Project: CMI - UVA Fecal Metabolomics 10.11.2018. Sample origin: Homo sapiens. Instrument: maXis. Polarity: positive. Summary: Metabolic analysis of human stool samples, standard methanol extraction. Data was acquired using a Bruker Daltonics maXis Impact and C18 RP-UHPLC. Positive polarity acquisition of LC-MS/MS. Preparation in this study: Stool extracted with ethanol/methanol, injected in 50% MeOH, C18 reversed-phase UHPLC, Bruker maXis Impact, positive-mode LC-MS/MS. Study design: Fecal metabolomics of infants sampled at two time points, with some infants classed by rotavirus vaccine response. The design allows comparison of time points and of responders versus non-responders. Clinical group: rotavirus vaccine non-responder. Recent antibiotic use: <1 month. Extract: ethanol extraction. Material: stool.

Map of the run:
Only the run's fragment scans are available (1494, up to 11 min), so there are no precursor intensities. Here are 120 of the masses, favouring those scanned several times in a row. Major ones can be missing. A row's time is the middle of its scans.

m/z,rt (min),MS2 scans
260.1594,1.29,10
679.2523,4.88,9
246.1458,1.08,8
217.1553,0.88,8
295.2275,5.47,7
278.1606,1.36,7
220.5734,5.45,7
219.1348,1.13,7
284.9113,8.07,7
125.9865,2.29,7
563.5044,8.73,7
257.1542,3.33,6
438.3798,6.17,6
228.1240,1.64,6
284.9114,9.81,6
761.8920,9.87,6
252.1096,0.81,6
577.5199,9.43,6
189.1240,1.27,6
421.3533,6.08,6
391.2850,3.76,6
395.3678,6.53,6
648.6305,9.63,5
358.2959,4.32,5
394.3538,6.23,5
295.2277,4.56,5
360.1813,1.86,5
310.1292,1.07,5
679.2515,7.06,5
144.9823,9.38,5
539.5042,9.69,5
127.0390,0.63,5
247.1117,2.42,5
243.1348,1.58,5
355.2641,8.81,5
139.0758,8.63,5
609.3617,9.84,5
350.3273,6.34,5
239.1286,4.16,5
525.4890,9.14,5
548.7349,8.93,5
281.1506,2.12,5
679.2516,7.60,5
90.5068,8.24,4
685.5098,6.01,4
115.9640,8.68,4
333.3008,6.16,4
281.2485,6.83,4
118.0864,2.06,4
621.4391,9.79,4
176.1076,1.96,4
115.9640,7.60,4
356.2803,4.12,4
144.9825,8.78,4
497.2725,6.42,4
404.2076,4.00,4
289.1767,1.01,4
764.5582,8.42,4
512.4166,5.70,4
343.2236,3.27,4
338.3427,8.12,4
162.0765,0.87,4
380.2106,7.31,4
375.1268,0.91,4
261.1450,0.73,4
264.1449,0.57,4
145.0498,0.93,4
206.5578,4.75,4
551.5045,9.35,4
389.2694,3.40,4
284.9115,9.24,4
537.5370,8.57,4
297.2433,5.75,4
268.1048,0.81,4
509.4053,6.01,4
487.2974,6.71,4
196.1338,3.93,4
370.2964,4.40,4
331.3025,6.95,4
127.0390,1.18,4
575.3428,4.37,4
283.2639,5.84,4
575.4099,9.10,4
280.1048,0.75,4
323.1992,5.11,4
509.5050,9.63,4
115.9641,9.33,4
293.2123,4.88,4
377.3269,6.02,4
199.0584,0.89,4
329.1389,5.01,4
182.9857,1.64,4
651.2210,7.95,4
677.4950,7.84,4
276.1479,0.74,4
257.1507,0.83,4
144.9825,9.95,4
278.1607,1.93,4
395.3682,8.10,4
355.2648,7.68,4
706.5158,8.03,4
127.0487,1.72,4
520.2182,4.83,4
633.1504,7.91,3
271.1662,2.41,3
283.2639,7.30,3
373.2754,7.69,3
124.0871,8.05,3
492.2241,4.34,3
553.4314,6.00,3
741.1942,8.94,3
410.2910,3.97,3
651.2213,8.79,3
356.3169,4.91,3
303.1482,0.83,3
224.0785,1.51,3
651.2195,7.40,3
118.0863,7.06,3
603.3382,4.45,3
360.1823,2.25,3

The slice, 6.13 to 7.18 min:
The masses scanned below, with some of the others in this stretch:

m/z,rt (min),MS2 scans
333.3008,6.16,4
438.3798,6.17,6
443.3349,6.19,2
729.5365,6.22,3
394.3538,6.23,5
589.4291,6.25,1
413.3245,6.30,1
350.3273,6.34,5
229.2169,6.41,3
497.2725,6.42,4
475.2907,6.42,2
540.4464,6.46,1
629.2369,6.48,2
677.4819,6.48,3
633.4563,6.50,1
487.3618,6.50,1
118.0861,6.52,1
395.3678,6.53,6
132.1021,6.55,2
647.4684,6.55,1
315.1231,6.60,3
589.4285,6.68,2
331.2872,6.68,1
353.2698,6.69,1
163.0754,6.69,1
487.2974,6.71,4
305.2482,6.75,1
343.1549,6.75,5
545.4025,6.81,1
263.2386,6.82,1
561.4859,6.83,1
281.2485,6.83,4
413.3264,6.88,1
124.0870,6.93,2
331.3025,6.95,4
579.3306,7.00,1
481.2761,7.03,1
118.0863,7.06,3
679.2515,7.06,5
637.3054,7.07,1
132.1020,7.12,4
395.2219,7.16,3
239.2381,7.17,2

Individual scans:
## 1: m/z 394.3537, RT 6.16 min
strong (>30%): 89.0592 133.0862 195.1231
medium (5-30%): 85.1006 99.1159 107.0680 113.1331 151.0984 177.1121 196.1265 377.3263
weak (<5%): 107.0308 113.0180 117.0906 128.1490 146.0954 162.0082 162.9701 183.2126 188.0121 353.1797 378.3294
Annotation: Ion C21H48NO5+, likely [M+NH4]+ of C21H44O5; structure open. Likely class: Organooxygen compounds.
Annotated peaks: 85.1006 C6H13+; 99.1159 C7H15+; 113.1331 C8H17+; 195.1231 C8H19O5+; 377.3263 C21H45O5+ (loss of NH3)

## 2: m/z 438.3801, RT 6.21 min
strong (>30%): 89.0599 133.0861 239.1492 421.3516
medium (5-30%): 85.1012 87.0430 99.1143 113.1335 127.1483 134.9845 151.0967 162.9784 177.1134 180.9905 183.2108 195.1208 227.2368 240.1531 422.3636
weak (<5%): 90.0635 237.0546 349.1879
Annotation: Ion C23H52NO6+, likely [M+NH4]+ of C23H48O6; structure open. Likely class: Organooxygen compounds.
Annotated peaks: 85.1012 C6H13+; 127.1483 C9H19+; 151.0967 C6H15O4+; 183.2108 C13H27+; 227.2368 C15H31O+; 239.1492 C10H23O6+; 421.3516 C23H49O6+ (loss of NH3)

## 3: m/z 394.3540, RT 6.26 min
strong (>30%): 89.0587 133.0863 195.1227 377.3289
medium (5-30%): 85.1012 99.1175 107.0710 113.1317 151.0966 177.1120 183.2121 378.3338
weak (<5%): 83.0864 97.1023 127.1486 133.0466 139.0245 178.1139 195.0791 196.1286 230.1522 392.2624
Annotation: Ion C21H48NO5+, likely [M+NH4]+ of C21H44O5; structure open. Likely class: Organooxygen compounds.
Ranked candidates for C21H44O5 [M+NH4]+: 2-[2-[2-(2-tridecoxyethoxy)ethoxy]ethoxy]ethanol, CCCCCCCCCCCCCOCCOCCOCCOCCO 0.25; 2-[2-[2-[2-(11-methyldodecoxy)ethoxy]ethoxy]ethoxy]ethanol, CC(C)CCCCCCCCCCOCCOCCOCCOCCO 0.03; other 0.72
Annotated peaks: 85.1012 C6H13+; 99.1175 C7H15+; 107.0710 C4H11O3+; 113.1317 C8H17+; 151.0966 C6H15O4+; 195.1227 C8H19O5+

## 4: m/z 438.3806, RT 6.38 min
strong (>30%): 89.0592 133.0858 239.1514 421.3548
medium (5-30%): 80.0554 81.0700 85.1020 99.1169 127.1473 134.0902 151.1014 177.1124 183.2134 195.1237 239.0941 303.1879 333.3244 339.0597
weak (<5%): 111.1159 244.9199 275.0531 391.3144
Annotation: Ion C23H52NO6+, likely [M+NH4]+ of C23H48O6; structure open. Likely class: Organooxygen compounds.
Annotated peaks: 81.0700 C6H9+; 85.1020 C6H13+; 99.1169 C7H15+; 111.1159 C8H15+; 127.1473 C9H19+

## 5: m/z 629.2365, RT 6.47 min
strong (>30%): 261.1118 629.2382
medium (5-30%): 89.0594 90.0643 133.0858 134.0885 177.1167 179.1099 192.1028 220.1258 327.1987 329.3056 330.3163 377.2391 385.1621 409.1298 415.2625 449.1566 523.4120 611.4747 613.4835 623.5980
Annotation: Best ion formula, uncertain: C36H37O10+. This ion alone may not settle the call.

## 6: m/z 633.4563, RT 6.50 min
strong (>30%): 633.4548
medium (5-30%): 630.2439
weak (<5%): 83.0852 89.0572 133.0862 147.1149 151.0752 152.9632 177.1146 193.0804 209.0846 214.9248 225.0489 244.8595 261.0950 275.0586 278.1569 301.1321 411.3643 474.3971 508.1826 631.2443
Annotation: By mass alone: 133.0862 C6H13O3+, 83.0852 C6H11+. Formula: undetermined. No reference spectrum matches.

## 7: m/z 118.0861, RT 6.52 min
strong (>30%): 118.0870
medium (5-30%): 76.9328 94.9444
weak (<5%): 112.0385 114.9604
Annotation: The ion is C5H12NO2+. A better scan would help confirm this.

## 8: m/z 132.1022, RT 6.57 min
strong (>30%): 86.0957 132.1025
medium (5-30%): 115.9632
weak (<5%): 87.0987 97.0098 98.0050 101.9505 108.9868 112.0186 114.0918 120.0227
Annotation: Tentatively Leucine, CC(C)CC(N)C(=O)O or a related isomer (C6H13NO2, [M+H]+). Likely class: Carboxylic acids and derivatives.
Annotated peaks: 86.0957 C5H12N+ (loss of CH2O2); 132.1025 C6H14NO2+ precursor

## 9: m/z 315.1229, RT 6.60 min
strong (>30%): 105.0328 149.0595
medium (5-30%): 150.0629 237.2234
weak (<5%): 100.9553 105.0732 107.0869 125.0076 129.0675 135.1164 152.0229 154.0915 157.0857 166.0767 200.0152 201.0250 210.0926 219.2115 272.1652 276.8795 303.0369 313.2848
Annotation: Likely Diethylene glycol dibenzoate, O=C(OCCOCCOC(=O)c1ccccc1)c1ccccc1 (C18H18O5, [M+H]+). A better scan would help confirm this.
Ranked candidates for C18H18O5 [M+H]+: Diethylene glycol dibenzoate, O=C(OCCOCCOC(=O)c1ccccc1)c1ccccc1 0.87; other 0.13
Annotated peaks: 105.0328 C7H5O+ benzoyl; 135.1164 C10H15+; 149.0595 C9H9O2+ (*CCOC(=O)c1ccccc1)

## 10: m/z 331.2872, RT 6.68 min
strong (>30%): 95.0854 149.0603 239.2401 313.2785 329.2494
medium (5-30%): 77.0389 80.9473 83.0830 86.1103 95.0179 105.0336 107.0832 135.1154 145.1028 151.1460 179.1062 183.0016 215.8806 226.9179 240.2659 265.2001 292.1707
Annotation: By mass alone: 95.0854 C7H11+, 77.0389 C6H5+. Formula: undetermined. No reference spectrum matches.

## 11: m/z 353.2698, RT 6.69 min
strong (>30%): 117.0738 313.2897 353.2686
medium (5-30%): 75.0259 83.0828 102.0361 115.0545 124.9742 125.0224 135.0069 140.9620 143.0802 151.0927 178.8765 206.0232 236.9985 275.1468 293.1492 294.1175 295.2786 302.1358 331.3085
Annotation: By mass alone: 115.0545 C9H7+. Formula: undetermined. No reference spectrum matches.

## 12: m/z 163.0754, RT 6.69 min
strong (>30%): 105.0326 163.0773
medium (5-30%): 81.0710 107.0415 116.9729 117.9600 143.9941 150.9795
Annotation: Best ion formula, uncertain: C10H11O2+. A better scan would help confirm this.

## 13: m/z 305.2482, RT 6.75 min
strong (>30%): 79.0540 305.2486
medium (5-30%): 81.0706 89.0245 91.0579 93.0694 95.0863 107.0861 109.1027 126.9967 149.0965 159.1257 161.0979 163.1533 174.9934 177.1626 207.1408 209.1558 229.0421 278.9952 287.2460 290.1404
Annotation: The ion is C20H33O2+. Much of the strong signal is not assigned to this ion.

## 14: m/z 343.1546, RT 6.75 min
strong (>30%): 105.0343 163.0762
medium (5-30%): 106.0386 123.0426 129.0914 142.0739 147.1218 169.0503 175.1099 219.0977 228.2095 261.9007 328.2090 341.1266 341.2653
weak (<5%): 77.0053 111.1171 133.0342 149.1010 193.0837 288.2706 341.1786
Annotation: The ion is C20H23O5+.

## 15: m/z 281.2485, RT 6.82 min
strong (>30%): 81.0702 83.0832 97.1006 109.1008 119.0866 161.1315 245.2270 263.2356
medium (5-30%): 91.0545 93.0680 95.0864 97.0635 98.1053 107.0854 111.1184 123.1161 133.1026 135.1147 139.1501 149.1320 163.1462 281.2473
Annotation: The ion is C18H33O2+. Likely class: Fatty Acyls.
Annotated peaks: 81.0702 C6H9+; 91.0545 C7H7+; 95.0864 C7H11+; 97.1006 C7H13+; 107.0854 C8H11+; 109.1008 C8H13+; 123.1161 C9H15+; 149.1320 C11H17+; 245.2270 C18H29+ (loss of 2 H2O); 263.2356 C18H31O+ (loss of H2O); 281.2473 C18H33O2+ precursor

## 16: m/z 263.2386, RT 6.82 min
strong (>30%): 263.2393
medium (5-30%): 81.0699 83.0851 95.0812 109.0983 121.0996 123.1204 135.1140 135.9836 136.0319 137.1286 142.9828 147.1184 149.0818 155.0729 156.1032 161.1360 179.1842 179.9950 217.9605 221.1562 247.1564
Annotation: By mass alone: 81.0699 C6H9+. Formula: undetermined. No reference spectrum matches.

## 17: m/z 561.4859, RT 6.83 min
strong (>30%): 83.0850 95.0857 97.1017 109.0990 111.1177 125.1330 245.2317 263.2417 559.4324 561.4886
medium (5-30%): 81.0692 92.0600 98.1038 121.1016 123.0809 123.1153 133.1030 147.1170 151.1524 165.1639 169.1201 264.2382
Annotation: By mass alone: 165.1639 C12H21+, 147.1170 C11H15+, 125.1330 C9H17+, 123.0809 C8H11O+, 121.1016 C9H13+, 97.1017 C7H13+, 95.0857 C7H11+, 83.0850 C6H11+, 81.0692 C6H9+. Formula: undetermined. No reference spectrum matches.

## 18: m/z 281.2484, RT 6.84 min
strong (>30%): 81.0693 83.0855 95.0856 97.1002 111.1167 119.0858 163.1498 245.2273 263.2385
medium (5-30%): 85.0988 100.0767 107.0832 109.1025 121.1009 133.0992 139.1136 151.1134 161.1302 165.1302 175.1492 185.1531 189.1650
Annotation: The ion is C18H33O2+. A better scan would help confirm this.

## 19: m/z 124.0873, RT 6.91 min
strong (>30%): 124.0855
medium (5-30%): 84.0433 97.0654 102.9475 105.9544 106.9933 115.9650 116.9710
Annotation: The ion is C6H10N3+. A better scan would help confirm this.

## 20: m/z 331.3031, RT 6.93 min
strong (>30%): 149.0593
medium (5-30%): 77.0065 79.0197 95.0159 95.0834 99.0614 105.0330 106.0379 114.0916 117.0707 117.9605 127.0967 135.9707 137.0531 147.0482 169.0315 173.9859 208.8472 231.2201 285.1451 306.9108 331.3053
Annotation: By mass alone: 114.0916 C6H12NO+. Formula: undetermined. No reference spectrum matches.

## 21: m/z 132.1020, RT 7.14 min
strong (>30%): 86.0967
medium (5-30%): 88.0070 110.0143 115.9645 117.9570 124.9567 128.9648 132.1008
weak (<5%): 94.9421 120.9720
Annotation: Ion C6H14NO2+, likely [M+H]+ of C6H13NO2; structure open. Likely class: Carboxylic acids and derivatives.
Ranked candidates for C6H13NO2 [M+H]+: Isoleucine, CCC(C)C(N)C(=O)O 0.18; Leucine, CC(C)CC(N)C(=O)O 0.05; other 0.77
Annotated peaks: 86.0967 C5H12N+ (loss of CH2O2); 132.1008 C6H14NO2+ precursor

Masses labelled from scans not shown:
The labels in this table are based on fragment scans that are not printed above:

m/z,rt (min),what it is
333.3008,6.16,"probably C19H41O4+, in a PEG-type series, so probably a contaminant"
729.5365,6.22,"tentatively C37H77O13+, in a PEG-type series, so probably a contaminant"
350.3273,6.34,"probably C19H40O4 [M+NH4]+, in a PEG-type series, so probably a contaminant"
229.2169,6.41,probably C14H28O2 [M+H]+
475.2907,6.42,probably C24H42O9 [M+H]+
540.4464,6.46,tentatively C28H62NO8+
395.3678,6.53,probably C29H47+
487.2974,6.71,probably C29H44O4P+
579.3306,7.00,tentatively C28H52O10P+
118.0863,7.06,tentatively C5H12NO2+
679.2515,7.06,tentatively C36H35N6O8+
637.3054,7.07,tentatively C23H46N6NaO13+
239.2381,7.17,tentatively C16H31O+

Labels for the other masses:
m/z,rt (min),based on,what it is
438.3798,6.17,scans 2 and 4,"probably C23H48O6 [M+NH4]+, in a PEG-type series, so probably a contaminant"
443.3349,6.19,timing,"probably [M+Na]+ of the molecule that gives 438.3798 (C23H48O6), in a PEG-type series, so probably a contaminant"
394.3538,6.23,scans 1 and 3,"probably C21H44O5 [M+NH4]+, in a PEG-type series, so probably a contaminant"
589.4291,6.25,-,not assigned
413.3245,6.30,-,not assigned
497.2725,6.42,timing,probably [M+Na]+ of the molecule that gives 475.2907 (C24H42O9)
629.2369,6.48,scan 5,tentatively C36H37O10+
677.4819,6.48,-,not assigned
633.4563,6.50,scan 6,not assigned
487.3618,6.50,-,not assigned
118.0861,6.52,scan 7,probably C5H12NO2+
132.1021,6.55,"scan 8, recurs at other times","tentatively Leucine or an isomer, C6H13NO2 [M+H]+ (perhaps background, or a peak's tail)"
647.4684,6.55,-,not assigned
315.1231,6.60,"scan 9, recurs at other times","likely Diethylene glycol dibenzoate, C18H18O5 [M+H]+, usually a lab contaminant (perhaps background, or a peak's tail)"
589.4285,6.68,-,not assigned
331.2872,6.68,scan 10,not assigned
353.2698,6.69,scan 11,not assigned
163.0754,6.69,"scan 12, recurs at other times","tentatively C10H11O2+ (perhaps background, or a peak's tail)"
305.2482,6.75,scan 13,probably C20H33O2+ (the spectrum may be mixed)
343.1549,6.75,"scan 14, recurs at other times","probably C20H23O5+ (perhaps background, or a peak's tail)"
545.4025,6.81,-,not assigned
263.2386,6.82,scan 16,not assigned
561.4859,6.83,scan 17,not assigned
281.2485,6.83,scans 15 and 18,C18H33O2+
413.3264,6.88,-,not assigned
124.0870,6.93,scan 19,probably C6H10N3+
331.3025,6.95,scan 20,not assigned
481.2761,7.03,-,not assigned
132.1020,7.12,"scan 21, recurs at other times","probably C6H13NO2 [M+H]+ (perhaps background, or a peak's tail)"
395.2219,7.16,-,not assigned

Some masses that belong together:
- At 6.17 min, 2 masses probably come from one molecule, C23H48O6, in a PEG-type series, so probably a contaminant: 438.3798 [M+NH4]+ and 443.3349 [M+Na]+.
- At 6.42 min, 2 masses probably come from one molecule, C24H42O9: 475.2907 [M+H]+ and 497.2725 [M+Na]+.